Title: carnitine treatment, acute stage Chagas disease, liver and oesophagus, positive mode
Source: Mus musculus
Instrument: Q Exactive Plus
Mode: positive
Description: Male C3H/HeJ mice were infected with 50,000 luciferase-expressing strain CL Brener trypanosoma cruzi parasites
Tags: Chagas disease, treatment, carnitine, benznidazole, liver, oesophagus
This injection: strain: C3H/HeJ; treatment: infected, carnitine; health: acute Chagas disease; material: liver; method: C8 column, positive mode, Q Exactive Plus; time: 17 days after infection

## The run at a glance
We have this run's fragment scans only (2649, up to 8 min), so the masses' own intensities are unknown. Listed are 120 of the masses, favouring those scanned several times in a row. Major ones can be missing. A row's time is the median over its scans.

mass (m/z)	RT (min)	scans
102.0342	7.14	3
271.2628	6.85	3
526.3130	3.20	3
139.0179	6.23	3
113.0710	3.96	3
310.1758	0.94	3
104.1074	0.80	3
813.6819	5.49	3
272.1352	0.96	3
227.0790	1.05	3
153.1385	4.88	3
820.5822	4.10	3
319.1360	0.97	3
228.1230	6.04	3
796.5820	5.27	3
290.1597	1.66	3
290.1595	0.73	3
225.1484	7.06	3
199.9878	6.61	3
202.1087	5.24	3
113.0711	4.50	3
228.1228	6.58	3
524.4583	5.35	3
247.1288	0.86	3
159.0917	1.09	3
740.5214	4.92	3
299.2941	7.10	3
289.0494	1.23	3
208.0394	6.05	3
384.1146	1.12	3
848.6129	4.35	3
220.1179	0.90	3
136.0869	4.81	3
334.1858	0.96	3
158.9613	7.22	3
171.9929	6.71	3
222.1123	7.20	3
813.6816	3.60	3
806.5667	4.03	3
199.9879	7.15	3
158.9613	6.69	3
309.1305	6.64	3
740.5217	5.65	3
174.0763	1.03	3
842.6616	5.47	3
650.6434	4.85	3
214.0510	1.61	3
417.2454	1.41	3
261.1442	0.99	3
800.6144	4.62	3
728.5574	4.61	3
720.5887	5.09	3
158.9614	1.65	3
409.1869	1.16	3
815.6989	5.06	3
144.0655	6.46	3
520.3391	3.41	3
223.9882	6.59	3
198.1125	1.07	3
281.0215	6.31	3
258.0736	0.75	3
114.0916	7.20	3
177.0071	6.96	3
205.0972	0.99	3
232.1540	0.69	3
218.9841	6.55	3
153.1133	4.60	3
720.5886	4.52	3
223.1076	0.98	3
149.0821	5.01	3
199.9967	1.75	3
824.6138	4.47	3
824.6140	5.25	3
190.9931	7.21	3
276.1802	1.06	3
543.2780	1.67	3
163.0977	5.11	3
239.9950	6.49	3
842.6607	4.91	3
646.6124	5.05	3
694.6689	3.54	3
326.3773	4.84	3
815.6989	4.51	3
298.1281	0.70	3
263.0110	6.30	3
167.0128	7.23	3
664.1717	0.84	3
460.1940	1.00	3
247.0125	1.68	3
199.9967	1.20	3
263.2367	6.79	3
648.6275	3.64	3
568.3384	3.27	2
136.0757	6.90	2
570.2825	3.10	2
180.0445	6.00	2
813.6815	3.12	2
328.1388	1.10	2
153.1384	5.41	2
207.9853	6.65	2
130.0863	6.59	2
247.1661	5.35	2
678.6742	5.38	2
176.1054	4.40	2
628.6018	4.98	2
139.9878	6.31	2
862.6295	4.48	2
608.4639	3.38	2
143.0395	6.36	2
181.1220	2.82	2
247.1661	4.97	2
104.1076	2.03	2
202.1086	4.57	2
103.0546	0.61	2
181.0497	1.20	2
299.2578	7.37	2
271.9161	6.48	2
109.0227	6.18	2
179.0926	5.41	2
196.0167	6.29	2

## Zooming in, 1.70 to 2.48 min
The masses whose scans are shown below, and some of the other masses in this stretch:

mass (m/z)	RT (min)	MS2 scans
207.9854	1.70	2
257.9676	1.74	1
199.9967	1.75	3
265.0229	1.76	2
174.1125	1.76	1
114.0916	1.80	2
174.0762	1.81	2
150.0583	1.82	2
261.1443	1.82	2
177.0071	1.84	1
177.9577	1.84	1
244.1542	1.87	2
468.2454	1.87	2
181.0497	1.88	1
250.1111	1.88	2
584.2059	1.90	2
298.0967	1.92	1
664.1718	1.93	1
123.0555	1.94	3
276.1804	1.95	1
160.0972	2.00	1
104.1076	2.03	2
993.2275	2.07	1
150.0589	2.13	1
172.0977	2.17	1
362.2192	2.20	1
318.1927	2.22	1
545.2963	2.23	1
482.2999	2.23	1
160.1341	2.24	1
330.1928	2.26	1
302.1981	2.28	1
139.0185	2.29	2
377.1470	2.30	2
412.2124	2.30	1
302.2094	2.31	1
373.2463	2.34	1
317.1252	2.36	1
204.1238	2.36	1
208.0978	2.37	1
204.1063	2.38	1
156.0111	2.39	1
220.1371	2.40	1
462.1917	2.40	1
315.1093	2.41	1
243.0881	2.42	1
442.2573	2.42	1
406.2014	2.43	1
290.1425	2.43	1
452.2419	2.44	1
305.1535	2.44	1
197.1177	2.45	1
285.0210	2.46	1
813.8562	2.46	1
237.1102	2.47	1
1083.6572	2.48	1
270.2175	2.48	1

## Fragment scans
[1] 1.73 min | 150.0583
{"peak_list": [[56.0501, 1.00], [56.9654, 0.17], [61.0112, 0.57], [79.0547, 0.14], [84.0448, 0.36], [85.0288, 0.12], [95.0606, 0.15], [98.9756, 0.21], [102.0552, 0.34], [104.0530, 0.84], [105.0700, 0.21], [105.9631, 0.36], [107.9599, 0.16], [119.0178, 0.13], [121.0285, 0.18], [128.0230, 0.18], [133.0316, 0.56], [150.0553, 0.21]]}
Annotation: Methionine, CSCCC(N)C(=O)O; C5H11NO2S, [M+H]+. No standard was run. Estimated probability 0.91. Likely class: Carboxylic acids and derivatives.
Chance of each structure for C5H11NO2S [M+H]+: Methionine, CSCCC(N)C(=O)O: 0.91; something else: 0.09
Annotated peaks: 56.0501 C3H6N+ (loss of C2H6O2S); 61.0112 C2H5S+ (loss of C3H7NO2); 84.0448 C4H6NO+; 85.0288 C4H5O2+; 102.0552 C4H8NO2+ (loss of CH4S); 104.0530 C4H10NS+ (loss of CH2O2); 133.0316 C5H9O2S+ (loss of NH3)

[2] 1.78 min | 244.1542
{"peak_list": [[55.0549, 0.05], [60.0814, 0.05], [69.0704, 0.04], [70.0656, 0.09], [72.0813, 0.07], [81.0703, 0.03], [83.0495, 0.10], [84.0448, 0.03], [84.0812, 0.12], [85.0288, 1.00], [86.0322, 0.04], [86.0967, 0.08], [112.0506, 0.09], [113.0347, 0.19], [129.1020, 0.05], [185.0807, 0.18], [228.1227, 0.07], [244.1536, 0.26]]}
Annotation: Level 3: CAR 5:1 | C12H21NO4 | [M+H]+. The chain is known only by its carbons and double bonds.
Annotated peaks: 55.0549 C4H7+ (loss of C8H15NO4); 60.0814 C3H10N+ (loss of C9H12O4); 69.0704 C5H9+ (loss of C7H13NO4); 70.0656 C4H8N+ (loss of C8H14O4); 72.0813 C4H10N+ (loss of C8H12O4); 83.0495 C5H7O+ (loss of C7H15NO3); 84.0812 C5H10N+ (loss of C7H12O4); 85.0288 C4H5O2+ (loss of C8H17NO2); 86.0967 C5H12N+ (loss of C7H10O4); 185.0807 C9H13O4+ (loss of C3H9N); 228.1227 C11H18NO4+ (loss of CH4); 244.1536 C12H22NO4+ precursor

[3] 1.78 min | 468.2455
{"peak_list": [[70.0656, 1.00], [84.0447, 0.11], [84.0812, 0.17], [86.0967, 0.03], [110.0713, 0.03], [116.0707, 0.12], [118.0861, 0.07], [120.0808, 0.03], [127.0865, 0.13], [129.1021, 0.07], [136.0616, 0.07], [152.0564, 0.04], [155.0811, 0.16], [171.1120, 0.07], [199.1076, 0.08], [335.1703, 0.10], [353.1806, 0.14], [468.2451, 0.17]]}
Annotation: Likely formula C21H33N5O7 ([M+H]+, ion C21H34N5O7+). Estimated probability 0.95. Likely class: Polypeptides.
Chance of each structure for C21H33N5O7 [M+H]+: CC(O)C(NC(=O)C1CCCN1C(=O)CNC(=O)C1CCCN1)C(=O)N1CCCC1C(=O)O (in silico): 0.19; something else: 0.81
Annotated peaks: 70.0656 C4H8N+; 84.0447 C4H6NO+; 84.0812 C5H10N+; 116.0707 C5H10NO2+; 118.0861 C5H12NO2+; 127.0865 C6H11N2O+; 129.1021 C6H13N2O+; 155.0811 C7H11N2O2+; 199.1076 C9H15N2O3+; 335.1703 C16H23N4O4+ (loss of C5H11NO3); 353.1806 C16H25N4O5+ (loss of C5H9NO2); 468.2451 C21H34N5O7+ precursor

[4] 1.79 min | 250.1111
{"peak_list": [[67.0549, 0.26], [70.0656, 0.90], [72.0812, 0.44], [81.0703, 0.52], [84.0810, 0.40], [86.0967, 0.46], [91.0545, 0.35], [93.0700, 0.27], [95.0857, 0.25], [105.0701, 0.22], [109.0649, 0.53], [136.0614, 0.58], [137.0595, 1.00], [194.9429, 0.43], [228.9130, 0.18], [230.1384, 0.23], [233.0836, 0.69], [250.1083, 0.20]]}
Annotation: Ion formula probably C11H16N5S+. The call may need more than this one scan. Estimated probability 0.67.
Chance of each structure for C11H15N5S [M+H]+: N-(3-methylbut-2-enyl)-2-methylsulfanyl-7H-purin-6-amine, CSc1nc(NCC=C(C)C)c2[nH]cnc2n1: 0.21; something else: 0.79
Annotated peaks: 67.0549 C5H7+ (loss of C6H9N5S); 70.0656 C4H8N+ (loss of C7H8N4S); 72.0812 C4H10N+ (loss of C7H6N4S); 81.0703 C6H9+ (loss of C5H7N5S); 84.0810 C5H10N+ (loss of C6H6N4S); 86.0967 C5H12N+ (loss of C6H4N4S); 91.0545 C7H7+ (loss of C4H9N5S); 93.0700 C7H9+ (loss of C4H7N5S); 95.0857 C7H11+ (loss of C4H5N5S); 105.0701 C8H9+ (loss of C3H7N5S); 136.0614 C5H6N5+ (loss of C6H10S)

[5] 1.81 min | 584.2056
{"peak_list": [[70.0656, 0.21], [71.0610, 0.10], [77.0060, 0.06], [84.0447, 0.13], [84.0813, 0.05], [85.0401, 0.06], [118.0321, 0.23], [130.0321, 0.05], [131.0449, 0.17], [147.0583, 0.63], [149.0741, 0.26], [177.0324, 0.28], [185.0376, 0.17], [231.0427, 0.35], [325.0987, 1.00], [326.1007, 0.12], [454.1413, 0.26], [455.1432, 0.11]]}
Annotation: Likely formula C21H37N5O10S2 ([M+H]+, ion C21H38N5O10S2+). Estimated probability 0.94.
Chance of each structure for C21H37N5O10S2 [M+H]+: CC(C)(CO)C(O)C(=O)NCCC(=O)NCCSSCC(NC(=O)CCC(N)C(=O)O)C(=O)NCC(=O)O (in silico): 0.23; something else: 0.77
Annotated peaks: 70.0656 C4H8N+; 71.0610 C3H7N2+; 77.0060 C2H5OS+; 84.0447 C4H6NO+; 84.0813 C5H10N+; 85.0401 C3H5N2O+; 118.0321 C4H8NOS+; 130.0321 C5H8NOS+; 131.0449 C4H7N2O3+; 147.0583 C5H11N2OS+; 149.0741 C5H13N2OS+; 185.0376 C7H9N2O2S+

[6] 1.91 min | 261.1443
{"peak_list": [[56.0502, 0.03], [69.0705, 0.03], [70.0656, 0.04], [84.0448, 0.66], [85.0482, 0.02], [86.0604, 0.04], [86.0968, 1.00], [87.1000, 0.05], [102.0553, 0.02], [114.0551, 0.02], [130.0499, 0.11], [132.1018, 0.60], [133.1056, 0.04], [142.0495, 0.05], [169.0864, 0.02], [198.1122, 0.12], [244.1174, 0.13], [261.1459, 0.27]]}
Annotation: [M+H]+, C11H20N2O5, CC(C)CC(NC(=O)CCC(N)C(=O)O)C(=O)O, gamma-Glutamylleucine [level 2] A positional isomer or stereoisomer could give the same spectrum. Class: Organic acids and derivatives > Carboxylic acids and derivatives.
Annotated peaks: 56.0502 C3H6N+; 84.0448 C4H6NO+ (loss of C7H15NO4); 86.0604 C4H8NO+ (loss of C7H13NO4); 86.0968 C5H12N+ (loss of C6H9NO5); 102.0553 C4H8NO2+ (loss of C7H13NO3); 130.0499 C5H8NO3+ (loss of C6H13NO2); 132.1018 C6H14NO2+ (loss of C5H7NO3); 142.0495 C6H8NO3+ (loss of C5H13NO2); 169.0864 C9H13O3+ (loss of C2H8N2O2); 198.1122 C10H16NO3+ (loss of CH5NO2); 244.1174 C11H18NO5+ (loss of NH3); 261.1459 C11H21N2O5+ precursor

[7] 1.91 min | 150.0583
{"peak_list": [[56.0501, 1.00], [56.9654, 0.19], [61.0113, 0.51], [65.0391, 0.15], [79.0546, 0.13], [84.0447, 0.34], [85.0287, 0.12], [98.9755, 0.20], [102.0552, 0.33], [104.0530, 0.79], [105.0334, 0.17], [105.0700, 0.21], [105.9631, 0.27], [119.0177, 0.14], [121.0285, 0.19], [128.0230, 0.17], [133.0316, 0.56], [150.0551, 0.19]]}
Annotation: Methionine, CSCCC(N)C(=O)O; C5H11NO2S, [M+H]+. No standard was run. Estimated probability 0.91. Likely class: Carboxylic acids and derivatives.
Chance of each structure for C5H11NO2S [M+H]+: Methionine, CSCCC(N)C(=O)O: 0.91; something else: 0.09
Annotated peaks: 56.0501 C3H6N+ (loss of C2H6O2S); 61.0113 C2H5S+ (loss of C3H7NO2); 65.0391 C5H5+; 84.0447 C4H6NO+; 85.0287 C4H5O2+; 102.0552 C4H8NO2+ (loss of CH4S); 104.0530 C4H10NS+ (loss of CH2O2); 133.0316 C5H9O2S+ (loss of NH3)

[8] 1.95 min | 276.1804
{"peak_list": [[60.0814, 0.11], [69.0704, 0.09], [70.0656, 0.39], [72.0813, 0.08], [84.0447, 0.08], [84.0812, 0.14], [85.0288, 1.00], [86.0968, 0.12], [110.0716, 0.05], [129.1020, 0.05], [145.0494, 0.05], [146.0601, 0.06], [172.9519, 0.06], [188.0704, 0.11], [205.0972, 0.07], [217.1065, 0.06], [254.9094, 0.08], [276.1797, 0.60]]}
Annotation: Lipid: CAR 6:0;O (C13H25NO5, [M+H]+). Only the carbons, unsaturation and extra oxygens of the chain are known.
Annotated peaks: 60.0814 C3H10N+; 69.0704 C5H9+; 70.0656 C4H8N+; 72.0813 C4H10N+; 84.0447 C4H6NO+ (loss of C9H20O4); 84.0812 C5H10N+ (loss of C8H16O5); 85.0288 C4H5O2+ (loss of C9H21NO3); 86.0968 C5H12N+ (loss of C8H14O5); 145.0494 C6H9O4+ (loss of C7H17NO); 146.0601 C9H8NO+; 217.1065 C10H17O5+ (loss of C3H9N); 276.1797 C13H26NO5+ precursor

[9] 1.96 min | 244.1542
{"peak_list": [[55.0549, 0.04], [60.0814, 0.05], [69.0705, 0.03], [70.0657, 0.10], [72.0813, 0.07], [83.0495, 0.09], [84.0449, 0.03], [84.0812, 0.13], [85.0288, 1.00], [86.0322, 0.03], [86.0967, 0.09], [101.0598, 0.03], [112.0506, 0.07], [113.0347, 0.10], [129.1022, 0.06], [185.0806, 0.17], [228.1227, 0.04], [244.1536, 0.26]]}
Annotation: Level 3: CAR 5:1 | C12H21NO4 | [M+H]+. Double-bond position and branching are not determined.
Annotated peaks: 55.0549 C4H7+ (loss of C8H15NO4); 60.0814 C3H10N+ (loss of C9H12O4); 70.0657 C4H8N+ (loss of C8H14O4); 72.0813 C4H10N+ (loss of C8H12O4); 83.0495 C5H7O+ (loss of C7H15NO3); 84.0812 C5H10N+ (loss of C7H12O4); 85.0288 C4H5O2+ (loss of C8H17NO2); 86.0967 C5H12N+ (loss of C7H10O4); 185.0806 C9H13O4+ (loss of C3H9N); 228.1227 C11H18NO4+ (loss of CH4); 244.1536 C12H22NO4+ precursor

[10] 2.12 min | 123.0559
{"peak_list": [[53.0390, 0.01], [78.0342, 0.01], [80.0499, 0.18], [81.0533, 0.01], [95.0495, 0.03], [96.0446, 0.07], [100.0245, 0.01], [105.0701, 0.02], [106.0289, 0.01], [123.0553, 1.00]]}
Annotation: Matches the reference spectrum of Nicotinamide. Formula C6H6N2O, ion [M+H]+, structure NC(=O)c1cccnc1. Ambiguous: Isonicotinamide (NC(=O)c1ccncc1) fits too.
Annotated peaks: 53.0390 C4H5+ (loss of C2H2N2O); 78.0342 C5H4N+ (loss of CH3NO); 80.0499 C5H6N+ (loss of HNCO); 96.0446 C5H6NO+ (loss of HCN); 106.0289 C6H4NO+ (loss of NH3); 123.0553 C6H7N2O+ precursor

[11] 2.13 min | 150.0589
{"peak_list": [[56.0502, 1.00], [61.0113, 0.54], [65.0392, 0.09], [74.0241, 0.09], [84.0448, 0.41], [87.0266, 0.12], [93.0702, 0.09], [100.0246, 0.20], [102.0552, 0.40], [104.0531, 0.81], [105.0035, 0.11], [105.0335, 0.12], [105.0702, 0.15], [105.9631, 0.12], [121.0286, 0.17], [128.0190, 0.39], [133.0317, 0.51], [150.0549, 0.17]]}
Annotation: Formula C5H11NO2S, ion [M+H]+. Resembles Methionine (CSCCC(N)C(=O)O) but not peak for peak; possibly an isomer. Belongs to Carboxylic acids and derivatives.
Annotated peaks: 56.0502 C3H6N+ (loss of C2H6O2S); 61.0113 C2H5S+ (loss of C3H7NO2); 74.0241 C2H4NO2+ (loss of C3H8S); 84.0448 C4H6NO+; 87.0266 C4H7S+ (loss of CH5NO2); 102.0552 C4H8NO2+ (loss of CH4S); 104.0531 C4H10NS+ (loss of CH2O2); 133.0317 C5H9O2S+ (loss of NH3)

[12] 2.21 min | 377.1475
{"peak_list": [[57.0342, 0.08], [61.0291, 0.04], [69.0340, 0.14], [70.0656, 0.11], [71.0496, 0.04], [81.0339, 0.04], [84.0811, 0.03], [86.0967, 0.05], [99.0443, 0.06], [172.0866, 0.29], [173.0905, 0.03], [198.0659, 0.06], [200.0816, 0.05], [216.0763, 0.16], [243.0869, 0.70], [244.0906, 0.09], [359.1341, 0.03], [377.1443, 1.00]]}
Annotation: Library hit: Riboflavin; C17H20N4O6; [M+H]+; Cc1cc2nc3c(=O)[nH]c(=O)nc-3n(CC(O)C(O)C(O)CO)c2cc1C.
Annotated peaks: 57.0342 C3H5O+; 61.0291 C2H5O2+; 69.0340 C4H5O+; 71.0496 C4H7O+; 81.0339 C5H5O+; 99.0443 C5H7O2+; 172.0866 C10H10N3+; 198.0659 C11H8N3O+ (loss of C6H13NO5); 200.0816 C11H10N3O+ (loss of C6H11NO5); 216.0763 C11H10N3O2+ (loss of C6H11NO4); 359.1341 C17H19N4O5+ (loss of H2O); 377.1443 C17H21N4O6+ precursor

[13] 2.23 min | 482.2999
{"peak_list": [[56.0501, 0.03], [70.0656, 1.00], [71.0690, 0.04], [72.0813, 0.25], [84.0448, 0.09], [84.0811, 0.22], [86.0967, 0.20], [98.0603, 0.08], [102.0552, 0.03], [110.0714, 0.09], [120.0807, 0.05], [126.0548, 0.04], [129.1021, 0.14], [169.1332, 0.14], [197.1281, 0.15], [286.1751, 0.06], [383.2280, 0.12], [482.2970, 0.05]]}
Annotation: Likely formula C23H39N5O6 ([M+H]+, ion C23H40N5O6+). Estimated probability 0.91. Likely class: Polypeptides.
Chance of each structure for C23H39N5O6 [M+H]+: CC(NC(=O)C(NC(=O)C1CCCN1C(=O)C1CCCN1C(=O)C(N)C(C)C)C(C)C)C(=O)O (in silico): 0.17; something else: 0.83
Annotated peaks: 70.0656 C4H8N+; 72.0813 C4H10N+; 84.0448 C4H6NO+; 84.0811 C5H10N+; 86.0967 C5H12N+; 98.0603 C5H8NO+; 110.0714 C5H8N3+; 120.0807 C8H10N+; 129.1021 C6H13N2O+; 169.1332 C9H17N2O+; 197.1281 C10H17N2O2+; 286.1751 C13H24N3O4+ (loss of C10H16N2O2); 383.2280 C18H31N4O5+ (loss of C5H9NO); 482.2970 C23H40N5O6+ precursor

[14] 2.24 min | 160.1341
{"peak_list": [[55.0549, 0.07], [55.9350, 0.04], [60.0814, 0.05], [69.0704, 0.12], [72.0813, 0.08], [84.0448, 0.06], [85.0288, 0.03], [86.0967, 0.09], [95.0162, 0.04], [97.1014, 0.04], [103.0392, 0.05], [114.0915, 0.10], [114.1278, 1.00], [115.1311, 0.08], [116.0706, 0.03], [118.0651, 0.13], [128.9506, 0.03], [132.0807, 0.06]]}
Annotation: The ion is C8H18NO2+. Estimated probability 1.00. Likely class: Carboxylic acids and derivatives.
Annotated peaks: 55.0549 C4H7+ (loss of C4H11NO2); 60.0814 C3H10N+ (loss of C5H8O2); 69.0704 C5H9+ (loss of C3H9NO2); 72.0813 C4H10N+ (loss of C4H8O2); 84.0448 C4H6NO+; 86.0967 C5H12N+ (loss of C3H6O2); 114.0915 C6H12NO+ (loss of C2H6O); 114.1278 C7H16N+ (loss of CH2O2)

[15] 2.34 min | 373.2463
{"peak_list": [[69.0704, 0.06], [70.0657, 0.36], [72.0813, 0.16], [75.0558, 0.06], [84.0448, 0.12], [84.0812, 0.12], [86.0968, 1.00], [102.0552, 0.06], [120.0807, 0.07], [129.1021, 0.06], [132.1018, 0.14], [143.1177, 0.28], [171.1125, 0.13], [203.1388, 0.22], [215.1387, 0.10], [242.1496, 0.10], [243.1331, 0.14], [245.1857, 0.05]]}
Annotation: Likely formula C17H32N4O5 ([M+H]+, ion C17H33N4O5+). Estimated probability 0.96.
Annotated peaks: 69.0704 C5H9+; 70.0657 C4H8N+; 72.0813 C4H10N+; 75.0558 C2H7N2O+; 84.0448 C4H6NO+; 84.0812 C5H10N+; 86.0968 C5H12N+; 102.0552 C4H8NO2+; 120.0807 C8H10N+; 129.1021 C6H13N2O+; 132.1018 C6H14NO2+; 143.1177 C7H15N2O+; 171.1125 C8H15N2O2+; 203.1388 C9H19N2O3+ (loss of C8H14N2O2); 215.1387 C10H19N2O3+ (loss of C7H14N2O2); 242.1496 C11H20N3O3+ (loss of C6H13NO2); 243.1331 C11H19N2O4+ (loss of C6H14N2O); 245.1857 C12H25N2O3+ (loss of C5H8N2O2)

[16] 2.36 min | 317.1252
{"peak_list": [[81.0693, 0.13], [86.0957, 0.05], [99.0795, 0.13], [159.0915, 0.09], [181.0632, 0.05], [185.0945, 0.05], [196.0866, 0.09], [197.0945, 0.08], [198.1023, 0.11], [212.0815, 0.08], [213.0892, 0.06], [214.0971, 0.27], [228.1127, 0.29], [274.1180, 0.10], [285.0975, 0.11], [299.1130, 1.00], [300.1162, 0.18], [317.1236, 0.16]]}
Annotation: Likely formula C15H16N4O4 ([M+H]+, ion C15H17N4O4+). Estimated probability 0.92. Likely class: Pteridines and derivatives.
Annotated peaks: 81.0693 C6H9+; 86.0957 C5H12N+; 159.0915 C10H11N2+ (loss of C5H6N2O4); 196.0866 C12H10N3+ (loss of C3H7NO4); 198.1023 C12H12N3+ (loss of C3H5NO4); 212.0815 C12H10N3O+ (loss of C3H7NO3); 214.0971 C12H12N3O+ (loss of C3H5NO3); 228.1127 C13H14N3O+ (loss of C2H3NO3); 274.1180 C14H16N3O3+ (loss of HNCO); 285.0975 C14H13N4O3+ (loss of CH4O); 299.1130 C15H15N4O3+ (loss of H2O); 317.1236 C15H17N4O4+ precursor

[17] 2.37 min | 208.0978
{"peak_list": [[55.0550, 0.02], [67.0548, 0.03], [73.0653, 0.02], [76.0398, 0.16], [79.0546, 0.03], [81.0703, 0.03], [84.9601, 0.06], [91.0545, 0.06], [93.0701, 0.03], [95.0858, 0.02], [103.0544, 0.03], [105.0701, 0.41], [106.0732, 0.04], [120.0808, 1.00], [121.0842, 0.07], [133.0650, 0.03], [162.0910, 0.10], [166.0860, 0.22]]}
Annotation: Likely formula C11H13NO3 ([M+H]+, ion C11H14NO3+). Estimated probability 0.80.
Annotated peaks: 76.0398 C2H6NO2+ (loss of C9H8O); 91.0545 C7H7+ (loss of C4H7NO3); 105.0701 C8H9+ (loss of C3H5NO3); 120.0808 C8H10N+ (loss of C3H4O3); 162.0910 C10H12NO+ (loss of CH2O2); 166.0860 C9H12NO2+ (loss of C2H2O)

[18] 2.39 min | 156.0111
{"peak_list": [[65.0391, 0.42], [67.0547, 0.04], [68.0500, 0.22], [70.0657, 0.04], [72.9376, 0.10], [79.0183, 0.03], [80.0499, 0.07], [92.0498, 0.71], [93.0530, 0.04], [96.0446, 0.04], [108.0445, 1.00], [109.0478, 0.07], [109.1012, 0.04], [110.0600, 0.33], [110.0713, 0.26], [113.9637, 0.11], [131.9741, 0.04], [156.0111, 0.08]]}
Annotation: Sulfanilic acid, Nc1ccc(S(=O)(=O)O)cc1; C6H7NO3S, [M+H-H2O]+. No standard was run. Estimated probability 0.95. Likely class: Benzene and substituted derivatives.
Chance of each structure for C6H7NO3S [M+H-H2O]+: Sulfanilic acid, Nc1ccc(S(=O)(=O)O)cc1: 0.95; something else: 0.05
Annotated peaks: 65.0391 C5H5+ (loss of CHNO2S); 68.0500 C4H6N+ (loss of C2O2S); 80.0499 C5H6N+ (loss of CO2S); 92.0498 C6H6N+ (loss of O2S); 108.0445 C6H6NO+ (loss of OS); 113.9637 C3NO2S+ (loss of C3H6); 156.0111 C6H6NO2S+ precursor

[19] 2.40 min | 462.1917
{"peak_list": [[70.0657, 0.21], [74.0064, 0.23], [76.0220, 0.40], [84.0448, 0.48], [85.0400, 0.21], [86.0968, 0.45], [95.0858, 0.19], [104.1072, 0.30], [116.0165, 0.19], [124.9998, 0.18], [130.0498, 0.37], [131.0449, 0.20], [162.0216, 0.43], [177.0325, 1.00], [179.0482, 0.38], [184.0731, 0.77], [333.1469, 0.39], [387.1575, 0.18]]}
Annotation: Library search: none. Ranked ion formulas (unconfirmed): C19H32N3O8S+, score 0.13. Low-mass fragments fit 130.0498 C5H8NO3+, 104.1072 C5H14NO+, 95.0858 C7H11+, 86.0968 C5H12N+, 85.0400 C3H5N2O+, 84.0448 C4H6NO+, 70.0657 C4H8N+.

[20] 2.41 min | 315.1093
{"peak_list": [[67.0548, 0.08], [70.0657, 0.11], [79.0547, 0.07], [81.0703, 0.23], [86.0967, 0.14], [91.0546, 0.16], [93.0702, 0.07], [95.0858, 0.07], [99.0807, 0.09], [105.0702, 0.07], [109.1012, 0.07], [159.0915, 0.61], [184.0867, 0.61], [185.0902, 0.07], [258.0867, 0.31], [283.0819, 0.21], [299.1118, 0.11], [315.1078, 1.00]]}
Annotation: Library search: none. Ranked ion formulas (unconfirmed): C15H15N4O4+, score 0.09. Low-mass fragments fit 159.0915 C10H11N2+, 109.1012 C8H13+, 105.0702 C8H9+, 95.0858 C7H11+, 93.0702 C7H9+, 91.0546 C7H7+, 86.0967 C5H12N+, 81.0703 C6H9+, 79.0547 C6H7+, 70.0657 C4H8N+, 67.0548 C5H7+.

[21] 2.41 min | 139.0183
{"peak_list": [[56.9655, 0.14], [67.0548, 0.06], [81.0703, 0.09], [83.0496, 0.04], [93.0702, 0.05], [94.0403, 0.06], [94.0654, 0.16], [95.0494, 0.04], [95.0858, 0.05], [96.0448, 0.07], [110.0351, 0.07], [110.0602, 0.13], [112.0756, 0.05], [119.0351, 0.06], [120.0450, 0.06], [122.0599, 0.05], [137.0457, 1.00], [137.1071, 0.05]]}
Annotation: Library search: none. No formula scored well.

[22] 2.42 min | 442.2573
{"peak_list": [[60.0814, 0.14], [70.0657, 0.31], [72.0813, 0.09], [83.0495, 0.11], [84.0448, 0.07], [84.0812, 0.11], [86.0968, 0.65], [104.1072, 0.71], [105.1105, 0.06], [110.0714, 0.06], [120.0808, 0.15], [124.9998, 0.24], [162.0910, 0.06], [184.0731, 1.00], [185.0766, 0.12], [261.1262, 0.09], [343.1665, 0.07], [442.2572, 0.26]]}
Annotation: A weak lead: LPC 11:0;O, C19H40NO8P, [M+H]+. This scan alone may not settle the call. Estimated probability 0.55.
Annotated peaks: 60.0814 C3H10N+; 70.0657 C4H8N+; 72.0813 C4H10N+; 83.0495 C5H7O+; 84.0448 C4H6NO+; 84.0812 C5H10N+; 86.0968 C5H12N+; 104.1072 C5H14NO+; 120.0808 C8H10N+; 124.9998 C2H6O4P+; 162.0910 C10H12NO+; 184.0731 C5H15NO4P+; 343.1665 C17H28O5P+; 442.2572 C19H41NO8P+ precursor

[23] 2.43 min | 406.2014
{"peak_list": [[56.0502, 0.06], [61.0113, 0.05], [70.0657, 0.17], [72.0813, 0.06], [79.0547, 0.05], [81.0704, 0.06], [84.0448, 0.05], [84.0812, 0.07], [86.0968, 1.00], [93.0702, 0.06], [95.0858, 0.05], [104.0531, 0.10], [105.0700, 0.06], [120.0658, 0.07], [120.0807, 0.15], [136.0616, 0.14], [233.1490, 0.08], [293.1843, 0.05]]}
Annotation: Likely formula C17H31N3O6S ([M+H]+, ion C17H32N3O6S+). This scan alone may not settle the call. Estimated probability 0.71.
Chance of each structure for C17H31N3O6S [M+H]+: COC(=O)C(CO)NC(=O)C(CC(C)C)NC(=O)C(CCSC)NC(C)=O (in silico): 0.11; something else: 0.89
Annotated peaks: 56.0502 C3H6N+; 61.0113 C2H5S+; 70.0657 C4H8N+; 72.0813 C4H10N+; 79.0547 C6H7+; 81.0704 C6H9+; 84.0448 C4H6NO+; 84.0812 C5H10N+; 86.0968 C5H12N+; 93.0702 C7H9+; 95.0858 C7H11+; 104.0531 C4H10NS+; 105.0700 C8H9+; 120.0658 C4H10NO3+; 120.0807 C8H10N+; 136.0616 C4H10NO4+; 233.1490 C10H21N2O4+ (loss of C7H11NO2S)

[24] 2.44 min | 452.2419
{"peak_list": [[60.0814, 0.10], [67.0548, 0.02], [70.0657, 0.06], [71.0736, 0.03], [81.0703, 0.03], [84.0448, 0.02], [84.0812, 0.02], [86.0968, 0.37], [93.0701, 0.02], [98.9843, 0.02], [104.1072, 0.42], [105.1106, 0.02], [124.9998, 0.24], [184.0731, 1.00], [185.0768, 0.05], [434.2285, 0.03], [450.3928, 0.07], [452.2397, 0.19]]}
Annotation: Likely formula C20H38NO8P ([M+H]+, ion C20H39NO8P+). Estimated probability 0.84. Likely class: Glycerophospholipids.
Annotated peaks: 60.0814 C3H10N+; 70.0657 C4H8N+; 86.0968 C5H12N+; 104.1072 C5H14NO+; 124.9998 C2H6O4P+; 184.0731 C5H15NO4P+; 452.2397 C20H39NO8P+ precursor

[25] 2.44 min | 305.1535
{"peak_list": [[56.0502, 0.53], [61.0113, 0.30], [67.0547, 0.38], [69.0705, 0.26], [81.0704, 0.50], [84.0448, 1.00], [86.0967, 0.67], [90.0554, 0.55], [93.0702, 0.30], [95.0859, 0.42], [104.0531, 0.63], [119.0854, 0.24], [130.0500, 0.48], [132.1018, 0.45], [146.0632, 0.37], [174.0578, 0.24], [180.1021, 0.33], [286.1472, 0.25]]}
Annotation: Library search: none. Ranked ion formulas (unconfirmed): C13H25N2O4S+, score 0.10. Low-mass fragments fit 130.0500 C5H8NO3+, 119.0854 C9H11+, 95.0859 C7H11+, 93.0702 C7H9+, 90.0554 C3H8NO2+, 86.0967 C5H12N+, 84.0448 C4H6NO+, 81.0704 C6H9+, 69.0705 C5H9+, 67.0547 C5H7+, 56.0502 C3H6N+.

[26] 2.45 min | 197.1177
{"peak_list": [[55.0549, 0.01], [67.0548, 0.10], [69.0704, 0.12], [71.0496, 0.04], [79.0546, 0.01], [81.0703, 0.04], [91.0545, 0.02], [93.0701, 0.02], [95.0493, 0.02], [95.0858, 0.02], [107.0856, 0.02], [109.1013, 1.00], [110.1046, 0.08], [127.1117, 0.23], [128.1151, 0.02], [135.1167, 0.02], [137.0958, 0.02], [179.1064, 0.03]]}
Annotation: The ion is C11H17O3+. Estimated probability 0.98.
Annotated peaks: 67.0548 C5H7+ (loss of C6H10O3); 69.0704 C5H9+ (loss of C6H8O3); 109.1013 C8H13+ (loss of C3H4O3); 127.1117 C8H15O+ (loss of C3H2O2)

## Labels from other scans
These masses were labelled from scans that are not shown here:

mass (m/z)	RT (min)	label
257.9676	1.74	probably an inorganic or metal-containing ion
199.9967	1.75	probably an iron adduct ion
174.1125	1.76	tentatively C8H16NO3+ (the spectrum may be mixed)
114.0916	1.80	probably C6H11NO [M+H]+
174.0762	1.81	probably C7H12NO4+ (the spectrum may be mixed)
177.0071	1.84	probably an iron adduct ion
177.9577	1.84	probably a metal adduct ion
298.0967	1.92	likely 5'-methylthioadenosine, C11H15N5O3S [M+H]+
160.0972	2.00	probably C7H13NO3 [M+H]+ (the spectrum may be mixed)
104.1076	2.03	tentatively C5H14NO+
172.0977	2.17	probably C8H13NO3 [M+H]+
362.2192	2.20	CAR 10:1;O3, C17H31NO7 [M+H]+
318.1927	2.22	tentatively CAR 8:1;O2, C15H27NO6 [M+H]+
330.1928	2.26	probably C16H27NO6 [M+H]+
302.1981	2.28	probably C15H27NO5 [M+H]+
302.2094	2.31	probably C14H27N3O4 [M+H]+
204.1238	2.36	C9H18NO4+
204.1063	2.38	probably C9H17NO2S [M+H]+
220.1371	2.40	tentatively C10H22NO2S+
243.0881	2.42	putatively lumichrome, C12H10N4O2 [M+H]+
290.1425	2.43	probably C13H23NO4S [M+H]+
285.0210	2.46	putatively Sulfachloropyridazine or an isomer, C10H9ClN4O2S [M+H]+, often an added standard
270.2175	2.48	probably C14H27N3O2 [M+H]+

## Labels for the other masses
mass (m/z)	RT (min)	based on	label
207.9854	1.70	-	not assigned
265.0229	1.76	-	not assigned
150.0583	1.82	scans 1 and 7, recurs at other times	Methionine, C5H11NO2S [M+H]+ (perhaps background, or a peak's tail)
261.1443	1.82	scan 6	putatively gamma-Glutamylleucine or an isomer, C11H20N2O5 [M+H]+
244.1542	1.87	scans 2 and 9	CAR 5:1, C12H21NO4 [M+H]+
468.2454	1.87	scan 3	probably C21H33N5O7 [M+H]+
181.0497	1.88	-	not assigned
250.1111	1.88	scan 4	tentatively C11H16N5S+
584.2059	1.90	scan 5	probably C21H37N5O10S2 [M+H]+
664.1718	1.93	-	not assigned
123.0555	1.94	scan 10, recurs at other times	putatively Nicotinamide or an isomer, C6H6N2O [M+H]+ (perhaps background, or a peak's tail)
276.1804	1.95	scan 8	CAR 6:0;O, C13H25NO5 [M+H]+
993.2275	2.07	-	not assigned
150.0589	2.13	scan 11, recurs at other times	tentatively Methionine or an isomer, C5H11NO2S [M+H]+ (perhaps background, or a peak's tail)
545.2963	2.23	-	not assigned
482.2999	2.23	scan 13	probably C23H39N5O6 [M+H]+
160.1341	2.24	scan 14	C8H18NO2+
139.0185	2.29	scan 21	not assigned
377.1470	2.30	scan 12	putatively Riboflavin, C17H20N4O6 [M+H]+
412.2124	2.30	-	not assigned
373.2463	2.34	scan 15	probably C17H32N4O5 [M+H]+
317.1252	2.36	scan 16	probably C15H16N4O4 [M+H]+
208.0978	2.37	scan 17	probably C11H13NO3 [M+H]+
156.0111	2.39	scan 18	Sulfanilic acid, C6H7NO3S [M+H-H2O]+, usually a lab contaminant
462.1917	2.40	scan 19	not assigned
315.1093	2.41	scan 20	not assigned
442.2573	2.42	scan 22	tentatively LPC 11:0;O, C19H40NO8P [M+H]+
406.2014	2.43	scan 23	probably C17H31N3O6S [M+H]+
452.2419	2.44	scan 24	probably C20H38NO8P [M+H]+
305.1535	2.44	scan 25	not assigned
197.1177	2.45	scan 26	C11H17O3+
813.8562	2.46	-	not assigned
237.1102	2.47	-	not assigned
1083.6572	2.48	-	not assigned